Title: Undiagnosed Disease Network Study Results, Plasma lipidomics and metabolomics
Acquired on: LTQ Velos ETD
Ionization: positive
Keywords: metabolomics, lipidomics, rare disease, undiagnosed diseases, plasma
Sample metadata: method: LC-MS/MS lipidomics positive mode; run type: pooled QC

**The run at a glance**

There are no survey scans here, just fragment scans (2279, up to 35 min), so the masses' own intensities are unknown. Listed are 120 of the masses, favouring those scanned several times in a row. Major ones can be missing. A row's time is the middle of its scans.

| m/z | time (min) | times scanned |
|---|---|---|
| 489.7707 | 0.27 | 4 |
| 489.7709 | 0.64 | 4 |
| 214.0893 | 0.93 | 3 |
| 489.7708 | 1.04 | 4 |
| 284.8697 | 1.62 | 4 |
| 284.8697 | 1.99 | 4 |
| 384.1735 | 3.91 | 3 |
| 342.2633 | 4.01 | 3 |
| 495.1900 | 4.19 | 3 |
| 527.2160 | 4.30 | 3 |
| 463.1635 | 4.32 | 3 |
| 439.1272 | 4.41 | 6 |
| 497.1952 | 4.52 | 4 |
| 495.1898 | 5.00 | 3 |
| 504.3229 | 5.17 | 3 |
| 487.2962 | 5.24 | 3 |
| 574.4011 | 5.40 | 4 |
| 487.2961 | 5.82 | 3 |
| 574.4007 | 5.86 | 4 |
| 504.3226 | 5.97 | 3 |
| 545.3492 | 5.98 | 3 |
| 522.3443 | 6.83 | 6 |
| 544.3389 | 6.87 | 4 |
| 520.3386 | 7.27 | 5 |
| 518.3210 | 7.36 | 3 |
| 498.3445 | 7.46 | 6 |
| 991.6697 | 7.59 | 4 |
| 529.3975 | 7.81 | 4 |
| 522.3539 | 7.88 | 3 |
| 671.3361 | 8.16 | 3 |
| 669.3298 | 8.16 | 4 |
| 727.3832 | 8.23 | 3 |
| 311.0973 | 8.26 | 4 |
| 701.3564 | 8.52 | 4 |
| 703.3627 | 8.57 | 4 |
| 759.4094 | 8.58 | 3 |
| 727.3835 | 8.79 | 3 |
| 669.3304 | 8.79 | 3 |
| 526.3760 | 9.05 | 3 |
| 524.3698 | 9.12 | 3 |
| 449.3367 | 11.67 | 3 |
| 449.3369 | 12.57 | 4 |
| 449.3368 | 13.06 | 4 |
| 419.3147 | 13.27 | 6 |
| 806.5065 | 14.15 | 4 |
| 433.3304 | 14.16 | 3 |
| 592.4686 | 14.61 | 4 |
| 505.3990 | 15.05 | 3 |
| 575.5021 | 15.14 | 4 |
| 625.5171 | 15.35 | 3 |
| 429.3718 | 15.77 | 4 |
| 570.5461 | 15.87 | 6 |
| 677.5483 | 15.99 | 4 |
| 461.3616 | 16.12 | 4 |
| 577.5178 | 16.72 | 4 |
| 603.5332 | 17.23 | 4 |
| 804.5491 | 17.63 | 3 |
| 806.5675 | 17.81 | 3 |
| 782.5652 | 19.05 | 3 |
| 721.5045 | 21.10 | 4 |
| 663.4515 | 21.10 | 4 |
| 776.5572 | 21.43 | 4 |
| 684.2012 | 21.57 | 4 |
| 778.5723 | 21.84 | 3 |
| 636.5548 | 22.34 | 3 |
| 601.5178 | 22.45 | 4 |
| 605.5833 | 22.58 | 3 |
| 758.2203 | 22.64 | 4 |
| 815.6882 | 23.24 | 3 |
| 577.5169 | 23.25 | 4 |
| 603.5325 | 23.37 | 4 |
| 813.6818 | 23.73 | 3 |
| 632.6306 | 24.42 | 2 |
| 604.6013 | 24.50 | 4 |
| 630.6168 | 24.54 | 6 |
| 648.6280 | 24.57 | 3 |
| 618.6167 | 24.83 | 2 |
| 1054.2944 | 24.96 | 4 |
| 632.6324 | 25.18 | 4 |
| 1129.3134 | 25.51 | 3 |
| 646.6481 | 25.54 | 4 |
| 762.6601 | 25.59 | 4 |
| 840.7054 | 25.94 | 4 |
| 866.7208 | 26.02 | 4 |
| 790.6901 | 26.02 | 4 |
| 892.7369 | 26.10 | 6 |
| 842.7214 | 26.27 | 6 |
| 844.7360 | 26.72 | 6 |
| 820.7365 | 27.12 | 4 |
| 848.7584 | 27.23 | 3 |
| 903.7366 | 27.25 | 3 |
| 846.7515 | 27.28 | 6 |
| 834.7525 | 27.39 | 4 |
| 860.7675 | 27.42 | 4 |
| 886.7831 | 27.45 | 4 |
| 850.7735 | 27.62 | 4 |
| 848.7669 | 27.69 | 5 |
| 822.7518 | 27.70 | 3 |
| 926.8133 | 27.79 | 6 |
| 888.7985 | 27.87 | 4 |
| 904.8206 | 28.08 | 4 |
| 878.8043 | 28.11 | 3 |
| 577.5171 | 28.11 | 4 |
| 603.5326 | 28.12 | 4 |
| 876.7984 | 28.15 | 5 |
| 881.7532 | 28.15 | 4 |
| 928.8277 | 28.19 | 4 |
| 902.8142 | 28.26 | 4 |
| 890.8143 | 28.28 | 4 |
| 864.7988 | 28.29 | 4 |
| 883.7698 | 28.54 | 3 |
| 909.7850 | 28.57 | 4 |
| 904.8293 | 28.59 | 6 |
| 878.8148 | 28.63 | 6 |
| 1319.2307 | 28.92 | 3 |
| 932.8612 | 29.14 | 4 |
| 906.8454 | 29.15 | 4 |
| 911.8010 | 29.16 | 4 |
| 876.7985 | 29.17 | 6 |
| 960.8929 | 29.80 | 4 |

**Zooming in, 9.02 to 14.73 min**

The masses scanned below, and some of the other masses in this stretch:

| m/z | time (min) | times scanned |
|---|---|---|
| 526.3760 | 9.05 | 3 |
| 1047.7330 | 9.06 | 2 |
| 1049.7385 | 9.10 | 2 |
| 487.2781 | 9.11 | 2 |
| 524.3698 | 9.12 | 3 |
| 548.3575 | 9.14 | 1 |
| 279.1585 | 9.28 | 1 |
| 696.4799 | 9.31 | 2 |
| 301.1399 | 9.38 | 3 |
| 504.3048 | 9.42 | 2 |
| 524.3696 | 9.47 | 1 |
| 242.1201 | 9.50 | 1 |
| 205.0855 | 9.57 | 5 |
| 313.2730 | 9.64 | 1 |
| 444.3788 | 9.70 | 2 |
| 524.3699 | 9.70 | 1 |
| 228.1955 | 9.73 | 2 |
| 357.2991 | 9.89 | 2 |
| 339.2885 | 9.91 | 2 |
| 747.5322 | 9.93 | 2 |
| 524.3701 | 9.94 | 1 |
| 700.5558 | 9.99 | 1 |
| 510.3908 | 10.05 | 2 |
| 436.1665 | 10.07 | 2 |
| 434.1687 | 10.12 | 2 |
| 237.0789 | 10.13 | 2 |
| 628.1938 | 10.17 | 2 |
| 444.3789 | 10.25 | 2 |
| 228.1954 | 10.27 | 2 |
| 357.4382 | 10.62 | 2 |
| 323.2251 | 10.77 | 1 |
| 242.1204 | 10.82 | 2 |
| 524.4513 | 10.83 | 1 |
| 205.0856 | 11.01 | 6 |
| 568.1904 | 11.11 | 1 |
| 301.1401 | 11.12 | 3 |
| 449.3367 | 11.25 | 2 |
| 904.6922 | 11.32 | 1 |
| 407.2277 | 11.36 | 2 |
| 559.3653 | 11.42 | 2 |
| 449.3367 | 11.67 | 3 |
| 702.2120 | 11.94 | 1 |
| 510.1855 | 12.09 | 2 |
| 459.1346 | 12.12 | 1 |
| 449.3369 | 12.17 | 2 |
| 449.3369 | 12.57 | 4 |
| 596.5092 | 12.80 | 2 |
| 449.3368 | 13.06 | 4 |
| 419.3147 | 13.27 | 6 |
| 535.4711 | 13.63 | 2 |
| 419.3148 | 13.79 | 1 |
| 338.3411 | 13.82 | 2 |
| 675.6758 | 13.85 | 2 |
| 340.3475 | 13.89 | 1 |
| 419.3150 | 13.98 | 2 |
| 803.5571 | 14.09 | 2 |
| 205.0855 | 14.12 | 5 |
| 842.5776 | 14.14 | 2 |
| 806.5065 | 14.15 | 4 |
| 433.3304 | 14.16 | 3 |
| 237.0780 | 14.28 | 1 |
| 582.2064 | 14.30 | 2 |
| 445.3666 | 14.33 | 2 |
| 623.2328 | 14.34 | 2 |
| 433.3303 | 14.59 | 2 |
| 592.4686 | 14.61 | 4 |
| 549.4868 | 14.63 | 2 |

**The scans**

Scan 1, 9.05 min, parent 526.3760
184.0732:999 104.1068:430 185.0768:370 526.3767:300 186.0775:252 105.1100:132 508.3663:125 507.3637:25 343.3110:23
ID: The ion is C26H55NO7P+. Likely class: Glycerophospholipids. What was isolated is the M+2 isotope of that ion.

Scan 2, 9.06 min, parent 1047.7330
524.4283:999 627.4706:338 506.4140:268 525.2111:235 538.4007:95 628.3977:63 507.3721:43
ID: The ion is C52H109N2O14P2+. A better scan would help confirm this. Some main peaks are unassigned, so the spectrum may be mixed.

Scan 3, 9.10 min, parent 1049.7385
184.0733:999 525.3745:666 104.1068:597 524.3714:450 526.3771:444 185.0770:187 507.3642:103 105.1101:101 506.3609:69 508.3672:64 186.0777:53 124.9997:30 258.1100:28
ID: Best ion formula, uncertain: C52H109N2O14P2+. What was isolated is the M+2 isotope of that ion.

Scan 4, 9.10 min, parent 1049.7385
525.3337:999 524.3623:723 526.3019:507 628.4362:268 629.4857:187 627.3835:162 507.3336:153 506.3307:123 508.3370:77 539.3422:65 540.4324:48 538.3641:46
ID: Best ion formula, uncertain: C52H109N2O14P2+. What was isolated is the M+2 isotope of that ion.

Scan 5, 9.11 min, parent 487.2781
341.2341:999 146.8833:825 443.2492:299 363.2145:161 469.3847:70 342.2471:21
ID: Best ion formula, uncertain: C23H45NaO7P+. A better scan would help confirm this.

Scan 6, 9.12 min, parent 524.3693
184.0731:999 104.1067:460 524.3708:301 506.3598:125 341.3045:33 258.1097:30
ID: Level 3: LPC 18:0 | C26H54NO7P | [M+H]+.
Annotated peaks:
- 104.1067 C5H14NO+
- 184.0731 C5H15NO4P+
- 506.3598 C26H53NO6P+ loss of H2O
- 524.3708 C26H55NO7P+ precursor

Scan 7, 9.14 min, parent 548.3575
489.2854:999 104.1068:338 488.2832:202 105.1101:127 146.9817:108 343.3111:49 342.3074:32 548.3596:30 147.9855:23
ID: Best ion formula, uncertain: C26H54NNaO7P+. What was isolated is the M+2 isotope of that ion.

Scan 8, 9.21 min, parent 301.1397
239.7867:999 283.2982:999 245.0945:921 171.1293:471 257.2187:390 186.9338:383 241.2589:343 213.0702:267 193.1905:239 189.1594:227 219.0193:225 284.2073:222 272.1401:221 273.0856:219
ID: The ion is C16H22NaO4+. Another ion of the same compound would help confirm this.

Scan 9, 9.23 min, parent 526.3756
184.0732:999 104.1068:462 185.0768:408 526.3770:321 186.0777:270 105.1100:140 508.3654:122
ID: The ion is C26H55NO7P+. What was isolated is the M+2 isotope of that ion.

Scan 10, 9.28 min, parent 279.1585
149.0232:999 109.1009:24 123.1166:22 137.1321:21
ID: [M+H]+ of C16H22O4; a weak lead is Dibutyl phthalate, CCCCOC(=O)c1ccccc1C(=O)OCCCC or something close to it.
Annotated peaks:
- 149.0232 C8H5O3+

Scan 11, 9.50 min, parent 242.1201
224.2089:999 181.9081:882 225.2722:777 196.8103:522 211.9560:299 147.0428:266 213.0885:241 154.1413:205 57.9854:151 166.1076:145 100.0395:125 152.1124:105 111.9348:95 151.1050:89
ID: Best ion formula, uncertain: C12H20NO2S+. A better scan would help confirm this. Some main peaks are unassigned, so the spectrum may be mixed.

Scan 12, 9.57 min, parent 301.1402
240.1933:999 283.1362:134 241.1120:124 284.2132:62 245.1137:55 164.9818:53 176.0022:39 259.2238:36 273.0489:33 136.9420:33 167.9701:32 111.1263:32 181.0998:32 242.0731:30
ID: The ion is C16H22NaO4+. Another ion of the same compound would help confirm this.

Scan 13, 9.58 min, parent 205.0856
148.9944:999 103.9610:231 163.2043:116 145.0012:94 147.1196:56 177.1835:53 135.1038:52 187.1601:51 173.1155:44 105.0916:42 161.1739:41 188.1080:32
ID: Best ion formula, uncertain: C12H13O3+. A better scan would help confirm this. Some main peaks are unassigned, so the spectrum may be mixed.

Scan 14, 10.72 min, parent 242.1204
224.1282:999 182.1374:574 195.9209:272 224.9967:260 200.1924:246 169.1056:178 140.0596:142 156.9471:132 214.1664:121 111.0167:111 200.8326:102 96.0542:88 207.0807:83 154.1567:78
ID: Best ion formula, uncertain: C12H20NO2S+. A better scan would help confirm this. Some main peaks are unassigned, so the spectrum may be mixed.

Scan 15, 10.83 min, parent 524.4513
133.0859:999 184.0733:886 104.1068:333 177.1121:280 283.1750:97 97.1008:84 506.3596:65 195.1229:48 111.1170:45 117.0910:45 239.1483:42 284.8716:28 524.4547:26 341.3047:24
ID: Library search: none. Tentative formulas, best first: C32H59N3NaO+, score 0.25. By mass alone: 133.0859 C6H13O3+, 104.1068 C5H14NO+, 97.1008 C7H13+. Commonly read as 133.0859 (polyethylene glycol unit), 104.1068 (choline), though other structures fit.

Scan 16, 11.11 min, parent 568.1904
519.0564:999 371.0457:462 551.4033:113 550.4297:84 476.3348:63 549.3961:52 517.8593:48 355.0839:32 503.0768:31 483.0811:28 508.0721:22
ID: Likely siloxane background ion. A better scan would help confirm this.

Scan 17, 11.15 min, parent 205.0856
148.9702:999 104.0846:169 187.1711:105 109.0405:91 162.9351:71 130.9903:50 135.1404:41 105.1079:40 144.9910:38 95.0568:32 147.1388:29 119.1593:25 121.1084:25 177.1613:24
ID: Best ion formula, uncertain: C12H13O3+. A better scan would help confirm this. Some main peaks are unassigned, so the spectrum may be mixed.

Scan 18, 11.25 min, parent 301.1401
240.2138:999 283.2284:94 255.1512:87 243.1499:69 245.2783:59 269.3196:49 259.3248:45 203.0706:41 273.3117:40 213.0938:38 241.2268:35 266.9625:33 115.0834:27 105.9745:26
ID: Best ion formula, uncertain: C16H22NaO4+. A better scan would help confirm this.

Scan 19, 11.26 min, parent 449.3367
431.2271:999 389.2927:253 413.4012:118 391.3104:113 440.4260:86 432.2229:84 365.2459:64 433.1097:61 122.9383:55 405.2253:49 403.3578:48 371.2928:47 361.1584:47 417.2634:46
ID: The ion is C26H45N2O4+. A better scan would help confirm this. Some main peaks are unassigned, so the spectrum may be mixed.

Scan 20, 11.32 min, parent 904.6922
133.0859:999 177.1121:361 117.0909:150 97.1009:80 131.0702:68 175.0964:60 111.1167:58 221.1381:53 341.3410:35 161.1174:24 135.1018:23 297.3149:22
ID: [M+NH4]+ of C46H94O15; a weak lead is CCCCCCCCCCCCCCCCCCOCCOCCOCCOCCOCCOCCOCCOCCOCCOCCOCCOCCOCCOCCO or something close to it.
Annotated peaks:
- 97.1009 C7H13+
- 111.1167 C8H15+
- 117.0909 C6H13O2+
- 131.0702 C6H11O3+
- 133.0859 C6H13O3+
- 175.0964 C8H15O4+
- 177.1121 C8H17O4+
- 221.1381 C10H21O5+

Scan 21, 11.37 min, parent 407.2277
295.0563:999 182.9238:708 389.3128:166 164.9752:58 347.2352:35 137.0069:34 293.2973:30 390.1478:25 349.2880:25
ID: Best ion formula, uncertain: C20H39O4S2+. A better scan would help confirm this. Some main peaks are unassigned, so the spectrum may be mixed.

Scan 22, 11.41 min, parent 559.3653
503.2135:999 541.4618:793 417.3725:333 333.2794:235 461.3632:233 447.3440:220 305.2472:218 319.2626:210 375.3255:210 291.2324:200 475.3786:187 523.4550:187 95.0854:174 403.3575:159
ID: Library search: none. Formula: undetermined. By mass alone: 95.0854 C7H11+.

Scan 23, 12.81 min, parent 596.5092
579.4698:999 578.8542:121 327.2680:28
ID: The ion is C32H70NO8+. A better scan would help confirm this.

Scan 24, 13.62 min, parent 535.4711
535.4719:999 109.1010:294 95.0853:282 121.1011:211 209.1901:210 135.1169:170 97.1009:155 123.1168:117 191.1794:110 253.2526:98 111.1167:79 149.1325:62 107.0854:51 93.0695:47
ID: The ion is C34H63O4+.
Annotated peaks:
- 93.0695 C7H9+
- 95.0853 C7H11+
- 97.1009 C7H13+
- 107.0854 C8H11+
- 109.1010 C8H13+
- 111.1167 C8H15+
- 121.1011 C9H13+
- 123.1168 C9H15+
- 135.1169 C10H15+
- 149.1325 C11H17+
- 191.1794 C14H23+
- 209.1901 C14H25O+
- 253.2526 C17H33O+
- 535.4719 C34H63O4+ precursor

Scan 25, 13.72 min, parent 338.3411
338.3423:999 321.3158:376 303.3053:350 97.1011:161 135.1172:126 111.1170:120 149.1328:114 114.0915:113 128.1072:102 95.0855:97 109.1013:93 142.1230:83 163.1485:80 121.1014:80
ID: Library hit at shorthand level: FA 22:1 amide | C22H43NO | [M+H]+.
Annotated peaks:
- 97.1011 C7H13+
- 109.1013 C8H13+
- 111.1170 C8H15+
- 114.0915 C6H12NO+
- 121.1014 C9H13+
- 128.1072 C7H14NO+
- 135.1172 C10H15+
- 142.1230 C8H16NO+
- 149.1328 C11H17+
- 163.1485 C12H19+
- 303.3053 C22H39+ loss of H2O + NH3
- 321.3158 C22H41O+ loss of NH3
- 338.3423 C22H44NO+ precursor

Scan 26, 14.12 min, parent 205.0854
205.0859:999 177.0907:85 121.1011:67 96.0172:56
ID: The ion is C12H13O3+.
Chance of each structure for C12H12O3 [M+H]+:
- 2,4,6-trimethylbenzene-1,3,5-tricarbaldehyde, Cc1c(C=O)c(C)c(C=O)c(C)c1C=O, p=0.23
- 2-(7-methoxy-1-oxo-2,3-dihydroinden-4-yl)acetaldehyde, COc1ccc(CC=O)c2c1C(=O)CC2, p=0.04
- other, p=0.73
Annotated peaks:
- 121.1011 C9H13+ loss of C3O3
- 177.0907 C11H13O2+ loss of CO
- 205.0859 C12H13O3+ precursor

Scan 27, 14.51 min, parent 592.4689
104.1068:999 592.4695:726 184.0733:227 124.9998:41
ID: [M+H]+ of LPC O-24:1, C32H66NO6P.
Annotated peaks:
- 104.1068 C5H14NO+
- 124.9998 C2H6O4P+
- 184.0733 C5H15NO4P+
- 592.4695 C32H67NO6P+ precursor

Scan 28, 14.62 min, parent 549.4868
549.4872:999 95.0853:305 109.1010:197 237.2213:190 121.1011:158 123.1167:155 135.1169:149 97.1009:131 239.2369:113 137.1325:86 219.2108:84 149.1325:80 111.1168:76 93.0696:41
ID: C35H65O4+; most likely C35H66O5 as [M+H-H2O]+. No structure assigned.
Annotated peaks:
- 93.0696 C7H9+
- 95.0853 C7H11+
- 97.1009 C7H13+
- 109.1010 C8H13+
- 111.1168 C8H15+
- 121.1011 C9H13+
- 123.1167 C9H15+
- 135.1169 C10H15+
- 137.1325 C10H17+
- 149.1325 C11H17+
- 219.2108 C16H27+
- 237.2213 C16H29O+
- 239.2369 C16H31O+
- 549.4872 C35H65O4+ precursor

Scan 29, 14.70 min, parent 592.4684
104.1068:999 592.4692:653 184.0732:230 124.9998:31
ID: [M+H]+ of LPC O-24:1, C32H66NO6P.
Annotated peaks:
- 104.1068 C5H14NO+
- 184.0732 C5H15NO4P+
- 592.4692 C32H67NO6P+ precursor

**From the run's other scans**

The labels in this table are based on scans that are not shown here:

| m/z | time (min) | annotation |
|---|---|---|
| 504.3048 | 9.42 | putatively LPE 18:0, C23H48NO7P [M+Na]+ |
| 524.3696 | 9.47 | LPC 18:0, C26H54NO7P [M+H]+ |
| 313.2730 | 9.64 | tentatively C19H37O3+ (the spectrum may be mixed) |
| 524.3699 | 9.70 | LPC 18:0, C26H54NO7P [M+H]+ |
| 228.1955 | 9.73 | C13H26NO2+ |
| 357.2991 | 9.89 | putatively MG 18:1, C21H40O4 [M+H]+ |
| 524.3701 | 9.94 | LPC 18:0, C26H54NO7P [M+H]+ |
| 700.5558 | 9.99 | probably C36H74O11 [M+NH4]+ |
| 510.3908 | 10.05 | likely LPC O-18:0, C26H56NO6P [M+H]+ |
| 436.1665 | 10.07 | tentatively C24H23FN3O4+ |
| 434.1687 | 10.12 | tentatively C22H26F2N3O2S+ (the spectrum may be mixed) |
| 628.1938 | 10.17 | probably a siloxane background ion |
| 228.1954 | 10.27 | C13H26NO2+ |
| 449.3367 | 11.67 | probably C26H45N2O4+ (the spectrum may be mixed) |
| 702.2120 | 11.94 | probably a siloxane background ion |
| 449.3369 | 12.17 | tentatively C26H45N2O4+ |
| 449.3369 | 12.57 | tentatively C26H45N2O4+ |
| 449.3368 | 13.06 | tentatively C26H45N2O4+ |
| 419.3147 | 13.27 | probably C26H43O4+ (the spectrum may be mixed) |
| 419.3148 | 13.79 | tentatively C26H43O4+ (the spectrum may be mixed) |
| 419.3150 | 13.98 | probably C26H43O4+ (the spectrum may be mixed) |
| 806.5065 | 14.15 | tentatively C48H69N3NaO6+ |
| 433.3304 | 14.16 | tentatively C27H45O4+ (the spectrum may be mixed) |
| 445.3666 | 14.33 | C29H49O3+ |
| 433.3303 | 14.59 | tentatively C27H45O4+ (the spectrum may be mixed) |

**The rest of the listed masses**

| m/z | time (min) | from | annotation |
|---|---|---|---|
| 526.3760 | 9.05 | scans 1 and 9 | perhaps an isotope peak of C26H55NO7P+ |
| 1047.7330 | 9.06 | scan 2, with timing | probably [2M+H]+ of the molecule that gives 524.3698 (LPC 18:0) |
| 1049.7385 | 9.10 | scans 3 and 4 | perhaps an isotope peak of C52H109N2O14P2+ |
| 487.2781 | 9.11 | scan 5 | tentatively C23H45NaO7P+ |
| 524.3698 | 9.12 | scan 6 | LPC 18:0, C26H54NO7P [M+H]+ |
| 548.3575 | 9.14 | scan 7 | perhaps an isotope peak of C26H54NNaO7P+ |
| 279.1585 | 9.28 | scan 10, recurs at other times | tentatively Dibutyl phthalate or an isomer, C16H22O4 [M+H]+, usually a lab contaminant (perhaps background, or a peak's tail) |
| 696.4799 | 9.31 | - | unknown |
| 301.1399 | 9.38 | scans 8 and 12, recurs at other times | probably C16H22NaO4+ (perhaps background, or a peak's tail) |
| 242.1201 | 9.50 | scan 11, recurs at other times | tentatively C12H20NO2S+ (the spectrum may be mixed) (perhaps background, or a peak's tail) |
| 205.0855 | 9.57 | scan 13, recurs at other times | tentatively C12H13O3+ (the spectrum may be mixed) (perhaps background, or a peak's tail) |
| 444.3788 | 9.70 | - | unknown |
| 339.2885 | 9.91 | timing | probably [M+H-H2O]+ of the molecule that gives 357.2991 (putatively MG 18:1) |
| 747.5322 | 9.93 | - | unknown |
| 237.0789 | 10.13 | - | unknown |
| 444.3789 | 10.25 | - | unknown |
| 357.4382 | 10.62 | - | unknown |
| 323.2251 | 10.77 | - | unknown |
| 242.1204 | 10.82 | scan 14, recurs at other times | tentatively C12H20NO2S+ (the spectrum may be mixed) (perhaps background, or a peak's tail) |
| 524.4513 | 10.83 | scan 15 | unknown |
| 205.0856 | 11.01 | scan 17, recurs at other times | tentatively C12H13O3+ (the spectrum may be mixed) (perhaps background, or a peak's tail) |
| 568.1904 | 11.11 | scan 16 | probably a siloxane background ion |
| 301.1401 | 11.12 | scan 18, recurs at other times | tentatively C16H22NaO4+ (perhaps background, or a peak's tail) |
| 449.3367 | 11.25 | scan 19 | probably C26H45N2O4+ (the spectrum may be mixed) |
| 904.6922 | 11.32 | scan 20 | tentatively CCCCCCCCCCCCCCCCCCOCCOCCOCCOCCOCCOCCOCCOCCOCCOCCOCCOCCOCCOCCO or an isomer, C46H94O15 [M+NH4]+, usually a lab contaminant |
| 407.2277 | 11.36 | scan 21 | tentatively C20H39O4S2+ (the spectrum may be mixed) |
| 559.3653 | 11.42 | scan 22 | unknown |
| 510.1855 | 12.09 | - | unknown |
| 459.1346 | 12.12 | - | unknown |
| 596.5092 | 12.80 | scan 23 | probably C32H70NO8+ |
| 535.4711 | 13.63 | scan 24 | C34H63O4+ |
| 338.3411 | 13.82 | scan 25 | putatively FA 22:1 amide, C22H43NO [M+H]+, usually a lab contaminant |
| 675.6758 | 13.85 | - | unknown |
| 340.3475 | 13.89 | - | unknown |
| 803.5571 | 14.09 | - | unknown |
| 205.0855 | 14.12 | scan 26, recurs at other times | C12H13O3+ (perhaps background, or a peak's tail) |
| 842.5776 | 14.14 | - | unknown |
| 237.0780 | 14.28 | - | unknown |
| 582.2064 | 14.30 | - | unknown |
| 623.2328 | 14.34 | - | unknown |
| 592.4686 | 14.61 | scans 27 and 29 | LPC O-24:1, C32H66NO6P [M+H]+ |
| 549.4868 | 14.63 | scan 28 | probably C35H66O5 [M+H-H2O]+ |

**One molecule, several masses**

- At 9.12 min, 2 masses probably come from one molecule, LPC 18:0 (C26H54NO7P): 524.3698 [M+H]+ and 1047.7330 [2M+H]+.
- At 9.89 min, 2 masses probably come from one molecule, putatively MG 18:1 (C21H40O4): 357.2991 [M+H]+ and 339.2885 [M+H-H2O]+.